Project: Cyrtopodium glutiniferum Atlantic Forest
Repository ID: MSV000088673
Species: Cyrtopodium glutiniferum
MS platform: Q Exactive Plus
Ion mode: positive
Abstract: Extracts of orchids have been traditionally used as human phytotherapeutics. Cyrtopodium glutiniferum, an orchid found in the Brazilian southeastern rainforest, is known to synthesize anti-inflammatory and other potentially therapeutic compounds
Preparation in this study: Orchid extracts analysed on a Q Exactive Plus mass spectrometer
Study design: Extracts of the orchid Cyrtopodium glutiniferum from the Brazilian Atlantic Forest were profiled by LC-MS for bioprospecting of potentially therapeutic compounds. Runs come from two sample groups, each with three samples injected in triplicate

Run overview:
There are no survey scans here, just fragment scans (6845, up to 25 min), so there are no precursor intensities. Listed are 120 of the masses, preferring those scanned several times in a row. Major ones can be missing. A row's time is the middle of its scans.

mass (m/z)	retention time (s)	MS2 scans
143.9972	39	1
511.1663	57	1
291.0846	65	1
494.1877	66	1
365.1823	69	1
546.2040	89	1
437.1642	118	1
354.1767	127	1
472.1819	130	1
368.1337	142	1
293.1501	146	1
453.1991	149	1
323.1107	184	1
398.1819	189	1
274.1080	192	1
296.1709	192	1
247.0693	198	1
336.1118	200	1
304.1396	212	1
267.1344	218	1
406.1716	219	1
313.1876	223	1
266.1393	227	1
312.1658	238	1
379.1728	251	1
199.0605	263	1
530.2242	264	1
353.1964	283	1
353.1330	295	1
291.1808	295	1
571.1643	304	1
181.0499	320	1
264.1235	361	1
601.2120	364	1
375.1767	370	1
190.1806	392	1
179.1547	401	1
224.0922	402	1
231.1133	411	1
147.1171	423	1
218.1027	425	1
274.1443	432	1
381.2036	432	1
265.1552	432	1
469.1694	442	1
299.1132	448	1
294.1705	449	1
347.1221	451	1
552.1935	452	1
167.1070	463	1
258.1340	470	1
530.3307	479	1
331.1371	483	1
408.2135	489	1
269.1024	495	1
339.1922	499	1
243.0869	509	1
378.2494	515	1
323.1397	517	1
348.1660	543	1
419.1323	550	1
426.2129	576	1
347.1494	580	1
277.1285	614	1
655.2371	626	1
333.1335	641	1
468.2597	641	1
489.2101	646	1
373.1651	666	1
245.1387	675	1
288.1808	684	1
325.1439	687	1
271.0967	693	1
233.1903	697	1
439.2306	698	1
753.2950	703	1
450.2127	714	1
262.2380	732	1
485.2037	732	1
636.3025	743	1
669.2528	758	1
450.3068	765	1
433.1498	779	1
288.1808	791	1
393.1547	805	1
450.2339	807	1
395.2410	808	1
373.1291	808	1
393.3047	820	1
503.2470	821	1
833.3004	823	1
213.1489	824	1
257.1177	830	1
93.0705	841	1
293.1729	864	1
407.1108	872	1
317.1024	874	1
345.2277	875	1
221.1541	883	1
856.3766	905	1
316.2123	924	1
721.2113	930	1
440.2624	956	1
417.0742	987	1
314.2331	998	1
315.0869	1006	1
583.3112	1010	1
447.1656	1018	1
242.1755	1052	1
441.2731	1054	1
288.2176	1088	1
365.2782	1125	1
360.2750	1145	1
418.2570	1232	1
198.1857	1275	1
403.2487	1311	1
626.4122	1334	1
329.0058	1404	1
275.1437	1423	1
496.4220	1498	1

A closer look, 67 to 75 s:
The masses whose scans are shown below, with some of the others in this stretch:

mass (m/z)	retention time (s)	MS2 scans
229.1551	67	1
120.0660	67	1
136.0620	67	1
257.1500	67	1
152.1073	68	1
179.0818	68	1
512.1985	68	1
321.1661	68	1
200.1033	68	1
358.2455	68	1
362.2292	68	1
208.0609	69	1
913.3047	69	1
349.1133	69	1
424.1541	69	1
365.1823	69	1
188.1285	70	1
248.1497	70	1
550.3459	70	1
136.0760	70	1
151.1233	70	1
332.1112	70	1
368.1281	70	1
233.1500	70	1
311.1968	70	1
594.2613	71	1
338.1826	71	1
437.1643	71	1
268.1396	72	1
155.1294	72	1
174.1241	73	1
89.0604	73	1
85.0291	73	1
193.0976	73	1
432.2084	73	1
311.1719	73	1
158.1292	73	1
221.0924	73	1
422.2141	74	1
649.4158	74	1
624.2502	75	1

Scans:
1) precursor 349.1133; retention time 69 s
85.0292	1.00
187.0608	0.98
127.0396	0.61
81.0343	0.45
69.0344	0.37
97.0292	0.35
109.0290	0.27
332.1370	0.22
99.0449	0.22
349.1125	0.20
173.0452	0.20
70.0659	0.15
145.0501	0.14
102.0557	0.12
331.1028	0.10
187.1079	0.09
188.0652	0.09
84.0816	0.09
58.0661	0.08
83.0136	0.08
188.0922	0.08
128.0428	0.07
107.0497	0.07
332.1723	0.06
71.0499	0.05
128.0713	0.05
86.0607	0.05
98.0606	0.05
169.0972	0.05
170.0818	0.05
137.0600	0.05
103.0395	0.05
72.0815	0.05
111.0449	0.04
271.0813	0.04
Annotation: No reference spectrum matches. No formula scored well. Losses from the precursor: H2O to 331.1028, C6H10O5 to 187.0608. Small ions: 173.0452 C7H9O5+, 170.0818 C8H12NO3+, 145.0501 C6H9O4+, 128.0713 C6H10NO2+, 127.0396 C6H7O3+, 109.0290 C6H5O2+, 107.0497 C7H7O+, 102.0557 C4H8NO2+, 99.0449 C5H7O2+, 98.0606 C5H8NO+, 97.0292 C5H5O2+, 86.0607 C4H8NO+, 85.0292 C4H5O2+, 84.0816 C5H10N+, 83.0136 C4H3O2+, 81.0343 C5H5O+, 71.0499 C4H7O+, 70.0659 C4H8N+, 69.0344 C4H5O+.

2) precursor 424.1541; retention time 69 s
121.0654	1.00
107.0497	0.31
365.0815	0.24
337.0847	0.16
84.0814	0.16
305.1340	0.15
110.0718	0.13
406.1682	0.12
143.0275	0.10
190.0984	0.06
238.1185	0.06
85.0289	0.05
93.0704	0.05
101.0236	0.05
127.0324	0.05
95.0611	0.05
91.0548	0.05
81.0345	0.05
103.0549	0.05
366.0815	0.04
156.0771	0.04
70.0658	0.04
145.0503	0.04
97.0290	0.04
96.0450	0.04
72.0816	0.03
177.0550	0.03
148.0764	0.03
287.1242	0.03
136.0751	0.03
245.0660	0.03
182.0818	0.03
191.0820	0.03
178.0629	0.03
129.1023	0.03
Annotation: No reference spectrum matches. No formula scored well. Losses from the precursor: C3H9N to 365.0815. Small ions: 121.0654 C8H9O+, 110.0718 C5H8N3+, 107.0497 C7H7O+, 85.0289 C4H5O2+, 84.0814 C5H10N+.

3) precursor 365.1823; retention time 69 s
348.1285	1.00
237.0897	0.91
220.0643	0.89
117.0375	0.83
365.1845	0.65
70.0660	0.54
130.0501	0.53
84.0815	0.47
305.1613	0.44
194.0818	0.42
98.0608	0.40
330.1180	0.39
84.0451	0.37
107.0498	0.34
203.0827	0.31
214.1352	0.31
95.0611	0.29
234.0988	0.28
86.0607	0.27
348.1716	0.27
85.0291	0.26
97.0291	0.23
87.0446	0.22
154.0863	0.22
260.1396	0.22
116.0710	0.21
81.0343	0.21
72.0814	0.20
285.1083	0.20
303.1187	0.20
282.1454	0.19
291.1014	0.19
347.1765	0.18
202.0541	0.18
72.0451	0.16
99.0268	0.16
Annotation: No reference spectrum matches. No formula scored well. Losses from the precursor: C2H4O2 to 305.1613. Small ions: 130.0501 C5H8NO3+, 116.0710 C5H10NO2+, 107.0498 C7H7O+, 98.0608 C5H8NO+, 97.0291 C5H5O2+, 95.0611 C5H7N2+, 87.0446 C4H7O2+, 86.0607 C4H8NO+, 85.0291 C4H5O2+, 84.0815 C5H10N+, 84.0451 C4H6NO+, 81.0343 C5H5O+, 72.0814 C4H10N+, 72.0451 C3H6NO+, 70.0660 C4H8N+.

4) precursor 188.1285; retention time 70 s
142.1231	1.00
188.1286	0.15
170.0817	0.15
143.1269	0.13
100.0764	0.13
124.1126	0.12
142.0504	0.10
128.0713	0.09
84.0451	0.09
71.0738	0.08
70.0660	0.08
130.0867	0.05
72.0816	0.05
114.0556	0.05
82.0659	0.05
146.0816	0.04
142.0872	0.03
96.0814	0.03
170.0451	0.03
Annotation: C9H18NO3+; most likely C9H17NO3 as [M+H]+. No structure assigned. Likely class: Carboxylic acids and derivatives.
Peak formulas, by exact mass: m/z 70.0660 C4H8N+ (loss of C5H10O3); m/z 72.0816 C4H10N+ (loss of C5H8O3); m/z 82.0659 C5H8N+ (loss of C4H10O3); m/z 84.0451 C4H6NO+ (loss of C5H12O2); m/z 100.0764 C5H10NO+ (loss of C4H8O2); m/z 114.0556 C5H8NO2+ (loss of C4H10O); m/z 124.1126 C8H14N+ (loss of CH2O2 + H2O); m/z 128.0713 C6H10NO2+ (loss of C3H8O); m/z 130.0867 C6H12NO2+ (loss of C3H6O); m/z 142.1231 C8H16NO+ (loss of CH2O2); m/z 188.1286 C9H18NO3+ precursor
Ranked candidates for C9H17NO3 [M+H]+: CC(=O)C(C)NC(C(=O)O)C(C)C (in silico) (15%); CCC(=O)CNC(C(=O)O)C(C)C (in silico) (5%); not listed (80%)

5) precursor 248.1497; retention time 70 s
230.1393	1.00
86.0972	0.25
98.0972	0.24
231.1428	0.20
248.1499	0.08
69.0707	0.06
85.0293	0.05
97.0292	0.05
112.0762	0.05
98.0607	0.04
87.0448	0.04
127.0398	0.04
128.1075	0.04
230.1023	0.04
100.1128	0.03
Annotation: C11H22NO5+; most likely C11H21NO5 as [M+H]+. No structure assigned.
Peak formulas, by exact mass: m/z 69.0707 C5H9+ (loss of C6H13NO5); m/z 85.0293 C4H5O2+ (loss of C7H17NO3); m/z 86.0972 C5H12N+ (loss of C6H10O5); m/z 87.0448 C4H7O2+ (loss of C7H15NO3); m/z 97.0292 C5H5O2+; m/z 98.0607 C5H8NO+ (loss of C6H14O4); m/z 98.0972 C6H12N+ (loss of C5H10O5); m/z 112.0762 C6H10NO+ (loss of C5H12O4); m/z 230.1393 C11H20NO4+ (loss of H2O); m/z 248.1499 C11H22NO5+ precursor
Ranked candidates for C11H21NO5 [M+H]+: OCC1OC(O)(CN2CCCCC2)C(O)C1O (12%); 2-(hydroxymethyl)-6-piperidin-1-yloxane-3,4,5-triol, OCC1OC(N2CCCCC2)C(O)C(O)C1O (5%); not listed (83%)

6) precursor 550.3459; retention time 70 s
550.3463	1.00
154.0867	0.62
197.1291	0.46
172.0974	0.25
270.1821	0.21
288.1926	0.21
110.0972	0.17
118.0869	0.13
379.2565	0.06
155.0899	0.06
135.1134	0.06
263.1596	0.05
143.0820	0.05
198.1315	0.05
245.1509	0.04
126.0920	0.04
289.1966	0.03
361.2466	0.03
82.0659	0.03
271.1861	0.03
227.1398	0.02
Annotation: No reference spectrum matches. Formula candidates: C24H48N5O9+ 0.19. Small ions: 172.0974 C8H14NO3+, 154.0867 C8H12NO2+, 143.0820 C6H11N2O2+, 135.1134 C5H15N2O2+, 126.0920 C7H12NO+, 118.0869 C5H12NO2+, 110.0972 C7H12N+.

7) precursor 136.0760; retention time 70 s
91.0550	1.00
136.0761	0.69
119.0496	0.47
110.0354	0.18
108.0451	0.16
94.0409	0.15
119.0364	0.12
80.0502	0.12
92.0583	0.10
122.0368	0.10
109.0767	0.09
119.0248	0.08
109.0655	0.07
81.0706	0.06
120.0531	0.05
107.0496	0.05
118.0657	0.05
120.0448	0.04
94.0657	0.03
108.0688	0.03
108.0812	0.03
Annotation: Ion formula C8H10NO+; adduct and structure open.
Peak formulas, by exact mass: m/z 80.0502 C5H6N+ (loss of C3H4O); m/z 81.0706 C6H9+ (loss of C2HNO); m/z 91.0550 C7H7+ (loss of CH3NO); m/z 94.0409 C6H6O+•; m/z 107.0496 C7H7O+ (loss of CH3N); m/z 108.0451 C6H6NO+ (loss of C2H4); m/z 109.0655 C7H9O+ (loss of HCN); m/z 118.0657 C8H8N+ (loss of H2O); m/z 119.0496 C8H7O+ (loss of NH3); m/z 136.0761 C8H10NO+ precursor

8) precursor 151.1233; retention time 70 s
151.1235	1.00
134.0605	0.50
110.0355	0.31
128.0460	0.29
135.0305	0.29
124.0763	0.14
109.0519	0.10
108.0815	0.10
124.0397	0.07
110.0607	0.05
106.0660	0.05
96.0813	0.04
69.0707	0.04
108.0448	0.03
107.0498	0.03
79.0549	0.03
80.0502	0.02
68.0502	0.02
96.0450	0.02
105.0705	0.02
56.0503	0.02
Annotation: Best ion formula, uncertain: C9H15N2+. This ion alone may not settle the call. Some main peaks are unassigned, so the spectrum may be mixed.

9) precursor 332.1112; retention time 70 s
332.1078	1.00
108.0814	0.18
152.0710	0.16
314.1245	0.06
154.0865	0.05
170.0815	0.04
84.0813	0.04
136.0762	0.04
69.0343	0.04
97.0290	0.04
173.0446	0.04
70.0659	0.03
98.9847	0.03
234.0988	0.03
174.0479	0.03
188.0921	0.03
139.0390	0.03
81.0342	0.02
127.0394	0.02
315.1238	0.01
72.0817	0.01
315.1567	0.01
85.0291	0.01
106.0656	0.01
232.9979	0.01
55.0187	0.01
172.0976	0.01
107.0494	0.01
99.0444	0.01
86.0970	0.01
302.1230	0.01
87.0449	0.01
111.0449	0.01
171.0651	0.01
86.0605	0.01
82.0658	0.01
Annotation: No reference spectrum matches. No formula scored well. Small ions: 172.0976 C8H14NO3+, 152.0710 C8H10NO2+, 136.0762 C8H10NO+, 127.0394 C6H7O3+, 111.0449 C6H7O2+, 108.0814 C7H10N+, 107.0494 C7H7O+, 106.0656 C7H8N+, 99.0444 C5H7O2+, 97.0290 C5H5O2+, 87.0449 C4H7O2+, 86.0970 C5H12N+, 86.0605 C4H8NO+, 85.0291 C4H5O2+, 84.0813 C5H10N+, 82.0658 C5H8N+, 81.0342 C5H5O+, 70.0659 C4H8N+, 69.0343 C4H5O+.

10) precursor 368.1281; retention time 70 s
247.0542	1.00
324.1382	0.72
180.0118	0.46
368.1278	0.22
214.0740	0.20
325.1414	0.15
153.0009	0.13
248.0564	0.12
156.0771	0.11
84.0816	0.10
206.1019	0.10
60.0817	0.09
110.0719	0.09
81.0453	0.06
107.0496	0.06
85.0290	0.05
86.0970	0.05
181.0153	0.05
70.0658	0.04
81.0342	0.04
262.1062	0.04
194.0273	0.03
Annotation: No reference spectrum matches. No formula scored well. Losses from the precursor: CO2 to 324.1382. Small ions: 110.0719 C5H8N3+, 107.0496 C7H7O+, 86.0970 C5H12N+, 85.0290 C4H5O2+, 84.0816 C5H10N+, 81.0453 C4H5N2+.

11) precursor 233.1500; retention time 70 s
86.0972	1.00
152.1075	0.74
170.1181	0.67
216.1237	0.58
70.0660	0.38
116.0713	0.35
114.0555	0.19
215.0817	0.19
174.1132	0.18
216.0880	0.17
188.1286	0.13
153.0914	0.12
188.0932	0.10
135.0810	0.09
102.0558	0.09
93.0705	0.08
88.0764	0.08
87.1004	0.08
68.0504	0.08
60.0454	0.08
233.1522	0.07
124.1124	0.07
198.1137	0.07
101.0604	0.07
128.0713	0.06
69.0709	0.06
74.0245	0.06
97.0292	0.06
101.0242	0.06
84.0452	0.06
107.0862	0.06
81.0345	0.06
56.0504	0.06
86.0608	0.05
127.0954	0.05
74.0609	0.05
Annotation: Ion formula C10H21N2O4+; adduct and structure open. Likely class: Carboxylic acids and derivatives.
Peak formulas, by exact mass: m/z 56.0504 C3H6N+ (loss of C7H15NO4); m/z 60.0454 C2H6NO+ (loss of C8H15NO3); m/z 68.0504 C4H6N+ (loss of C6H15NO4); m/z 69.0709 C5H9+ (loss of C5H12N2O4); m/z 70.0660 C4H8N+ (loss of C6H13NO4); m/z 74.0245 C2H4NO2+ (loss of C8H17NO2); m/z 74.0609 C3H8NO+ (loss of C7H13NO3); m/z 81.0345 C5H5O+; m/z 84.0452 C4H6NO+ (loss of C6H15NO3); m/z 86.0608 C4H8NO+ (loss of C6H13NO3); m/z 86.0972 C5H12N+ (loss of C5H9NO4); m/z 88.0764 C4H10NO+ (loss of C6H11NO3); m/z 93.0705 C7H9+; m/z 97.0292 C5H5O2+; m/z 101.0242 C4H5O3+ (loss of C6H16N2O); m/z 101.0604 C5H9O2+ (loss of C5H12N2O2); m/z 102.0558 C4H8NO2+ (loss of C6H13NO2); m/z 107.0862 C8H11+; m/z 114.0555 C5H8NO2+ (loss of C5H13NO2); m/z 116.0713 C5H10NO2+ (loss of C5H11NO2); m/z 124.1124 C8H14N+ (loss of C2H7NO4); m/z 128.0713 C6H10NO2+ (loss of C4H11NO2); m/z 135.0810 C9H11O+; m/z 152.1075 C9H14NO+; m/z 153.0914 C9H13O2+; m/z 170.1181 C9H16NO2+ (loss of CH5NO2); m/z 174.1132 C8H16NO3+ (loss of C2H5NO); m/z 188.0932 C8H14NO4+ (loss of C2H7N); m/z 188.1286 C9H18NO3+ (loss of CH3NO); m/z 198.1137 C10H16NO3+ (loss of H2O + NH3); m/z 216.1237 C10H18NO4+ (loss of NH3); m/z 233.1522 C10H21N2O4+ precursor

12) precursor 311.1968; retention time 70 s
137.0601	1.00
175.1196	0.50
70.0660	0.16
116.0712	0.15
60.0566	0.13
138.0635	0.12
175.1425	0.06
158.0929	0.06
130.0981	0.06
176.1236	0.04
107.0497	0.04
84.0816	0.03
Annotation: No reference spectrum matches. No formula scored well. Small ions: 130.0981 C5H12N3O+, 116.0712 C5H10NO2+, 70.0660 C4H8N+.

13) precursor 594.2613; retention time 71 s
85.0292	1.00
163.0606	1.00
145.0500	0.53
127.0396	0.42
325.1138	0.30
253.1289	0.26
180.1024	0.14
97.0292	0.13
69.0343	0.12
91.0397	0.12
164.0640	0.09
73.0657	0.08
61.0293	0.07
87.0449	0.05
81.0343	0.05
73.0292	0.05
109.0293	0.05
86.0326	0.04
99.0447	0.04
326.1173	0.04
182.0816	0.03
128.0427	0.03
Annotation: C22H44NO17+; most likely C22H40O17 as [M+NH4]+. No structure assigned.
Peak formulas, by exact mass: m/z 61.0293 C2H5O2+; m/z 69.0343 C4H5O+; m/z 73.0292 C3H5O2+; m/z 73.0657 C4H9O+; m/z 81.0343 C5H5O+; m/z 85.0292 C4H5O2+; m/z 87.0449 C4H7O2+; m/z 91.0397 C3H7O3+; m/z 97.0292 C5H5O2+; m/z 109.0293 C6H5O2+; m/z 127.0396 C6H7O3+; m/z 145.0500 C6H9O4+; m/z 163.0606 C6H11O5+; m/z 180.1024 C10H14NO2+; m/z 253.1289 C10H21O7+; m/z 325.1138 C12H21O10+

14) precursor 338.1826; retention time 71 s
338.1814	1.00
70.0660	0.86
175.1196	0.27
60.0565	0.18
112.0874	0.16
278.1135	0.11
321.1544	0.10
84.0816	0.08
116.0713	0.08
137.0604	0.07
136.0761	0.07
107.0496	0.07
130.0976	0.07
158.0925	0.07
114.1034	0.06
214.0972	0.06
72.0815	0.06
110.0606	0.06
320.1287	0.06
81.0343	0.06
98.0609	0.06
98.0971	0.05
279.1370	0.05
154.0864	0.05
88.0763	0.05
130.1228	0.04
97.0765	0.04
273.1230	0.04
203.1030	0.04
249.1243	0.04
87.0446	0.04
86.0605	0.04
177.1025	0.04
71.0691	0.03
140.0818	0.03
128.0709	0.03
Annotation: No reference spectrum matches. Formula candidates: C15H24N5O4+ 0.52. If right, neutral C15H23N5O4, [M+H]+. If C15H24N5O4+: assigned product ions: 249.1243 C13H17N2O3+, 203.1030 C8H15N2O4+, 177.1025 C10H13N2O+, 175.1196 C6H15N4O2+, 158.0925 C6H12N3O2+, 154.0864 C8H12NO2+, 137.0604 C8H9O2+, 136.0761 C8H10NO+, 130.1228 C7H16NO+, 130.0976 C5H12N3O+, 116.0713 C5H10NO2+, 114.1034 C5H12N3+, 112.0874 C5H10N3+, 110.0606 C6H8NO+, 107.0496 C7H7O+, 98.0971 C6H12N+, 98.0609 C5H8NO+, 97.0765 C5H9N2+, 88.0763 C4H10NO+, 87.0446 C4H7O2+, 86.0605 C4H8NO+, 84.0816 C5H10N+, 81.0343 C5H5O+, 72.0815 C4H10N+, 70.0660 C4H8N+.

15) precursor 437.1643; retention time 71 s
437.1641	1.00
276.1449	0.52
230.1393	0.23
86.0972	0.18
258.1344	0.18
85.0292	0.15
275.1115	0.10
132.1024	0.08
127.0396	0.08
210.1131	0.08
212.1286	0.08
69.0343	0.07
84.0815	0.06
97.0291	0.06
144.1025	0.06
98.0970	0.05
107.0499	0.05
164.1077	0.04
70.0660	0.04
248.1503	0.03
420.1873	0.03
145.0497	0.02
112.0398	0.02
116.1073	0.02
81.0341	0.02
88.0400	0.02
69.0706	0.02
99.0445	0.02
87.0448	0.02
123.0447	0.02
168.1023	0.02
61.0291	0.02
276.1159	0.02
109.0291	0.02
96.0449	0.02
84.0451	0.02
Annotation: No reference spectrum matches. No formula scored well. Losses from the precursor: C6H10O5 to 275.1115. Small ions: 164.1077 C10H14NO+, 144.1025 C7H14NO2+, 132.1024 C6H14NO2+, 127.0396 C6H7O3+, 107.0499 C7H7O+, 98.0970 C6H12N+, 97.0291 C5H5O2+, 86.0972 C5H12N+, 85.0292 C4H5O2+, 84.0815 C5H10N+, 70.0660 C4H8N+, 69.0343 C4H5O+.

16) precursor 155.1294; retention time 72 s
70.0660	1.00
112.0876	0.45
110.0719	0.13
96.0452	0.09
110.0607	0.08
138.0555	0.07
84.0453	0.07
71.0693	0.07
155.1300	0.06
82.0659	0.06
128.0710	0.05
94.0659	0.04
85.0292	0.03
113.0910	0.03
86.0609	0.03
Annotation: C7H15N4+; most likely C7H14N4 as [M+H]+. No structure assigned.
Peak formulas, by exact mass: m/z 70.0660 C4H8N+ (loss of C3H7N3); m/z 82.0659 C5H8N+ (loss of C2H7N3); m/z 110.0719 C5H8N3+ (loss of C2H7N); m/z 112.0876 C5H10N3+ (loss of C2H5N); m/z 155.1300 C7H15N4+ precursor

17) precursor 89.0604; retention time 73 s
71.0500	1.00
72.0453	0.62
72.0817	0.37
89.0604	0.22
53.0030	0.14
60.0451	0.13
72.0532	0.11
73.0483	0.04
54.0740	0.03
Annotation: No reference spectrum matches. No formula scored well. Losses from the precursor: H2O to 71.0500. Small ions: 71.0500 C4H7O+, 60.0451 C2H6NO+.

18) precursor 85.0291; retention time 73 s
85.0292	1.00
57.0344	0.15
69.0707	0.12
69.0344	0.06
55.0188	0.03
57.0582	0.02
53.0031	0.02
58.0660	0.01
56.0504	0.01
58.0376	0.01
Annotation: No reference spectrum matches. No formula scored well. Losses from the precursor: CO to 57.0344, CH2O to 55.0188, CH4O to 53.0031. Small ions: 69.0344 C4H5O+.

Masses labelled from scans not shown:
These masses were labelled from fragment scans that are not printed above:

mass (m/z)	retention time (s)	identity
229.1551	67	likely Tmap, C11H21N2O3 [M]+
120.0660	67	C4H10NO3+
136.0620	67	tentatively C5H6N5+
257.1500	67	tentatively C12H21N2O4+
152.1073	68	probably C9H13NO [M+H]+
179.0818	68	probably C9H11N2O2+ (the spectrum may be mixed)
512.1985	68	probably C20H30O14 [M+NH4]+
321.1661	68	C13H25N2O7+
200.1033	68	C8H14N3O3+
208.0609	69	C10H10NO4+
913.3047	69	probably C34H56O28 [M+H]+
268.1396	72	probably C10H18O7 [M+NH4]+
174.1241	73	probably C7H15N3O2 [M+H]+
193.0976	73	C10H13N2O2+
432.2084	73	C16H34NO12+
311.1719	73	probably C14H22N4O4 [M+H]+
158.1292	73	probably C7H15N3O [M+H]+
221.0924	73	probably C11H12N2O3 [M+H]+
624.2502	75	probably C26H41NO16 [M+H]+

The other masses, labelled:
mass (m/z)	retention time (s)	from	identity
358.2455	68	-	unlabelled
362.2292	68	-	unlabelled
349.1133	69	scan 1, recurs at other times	unlabelled (perhaps background, or a peak's tail)
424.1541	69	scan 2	unlabelled
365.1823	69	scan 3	unlabelled
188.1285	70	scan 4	probably C9H17NO3 [M+H]+
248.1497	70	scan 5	probably C11H21NO5 [M+H]+
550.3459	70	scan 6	unlabelled
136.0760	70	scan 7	C8H10NO+
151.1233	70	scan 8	tentatively C9H15N2+ (the spectrum may be mixed)
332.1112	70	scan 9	unlabelled
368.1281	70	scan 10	unlabelled
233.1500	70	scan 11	C10H21N2O4+
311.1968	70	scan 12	unlabelled
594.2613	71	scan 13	probably C22H40O17 [M+NH4]+
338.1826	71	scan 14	unlabelled
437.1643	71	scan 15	unlabelled
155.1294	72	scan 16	probably C7H14N4 [M+H]+
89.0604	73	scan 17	unlabelled
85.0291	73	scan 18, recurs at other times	unlabelled (perhaps background, or a peak's tail)
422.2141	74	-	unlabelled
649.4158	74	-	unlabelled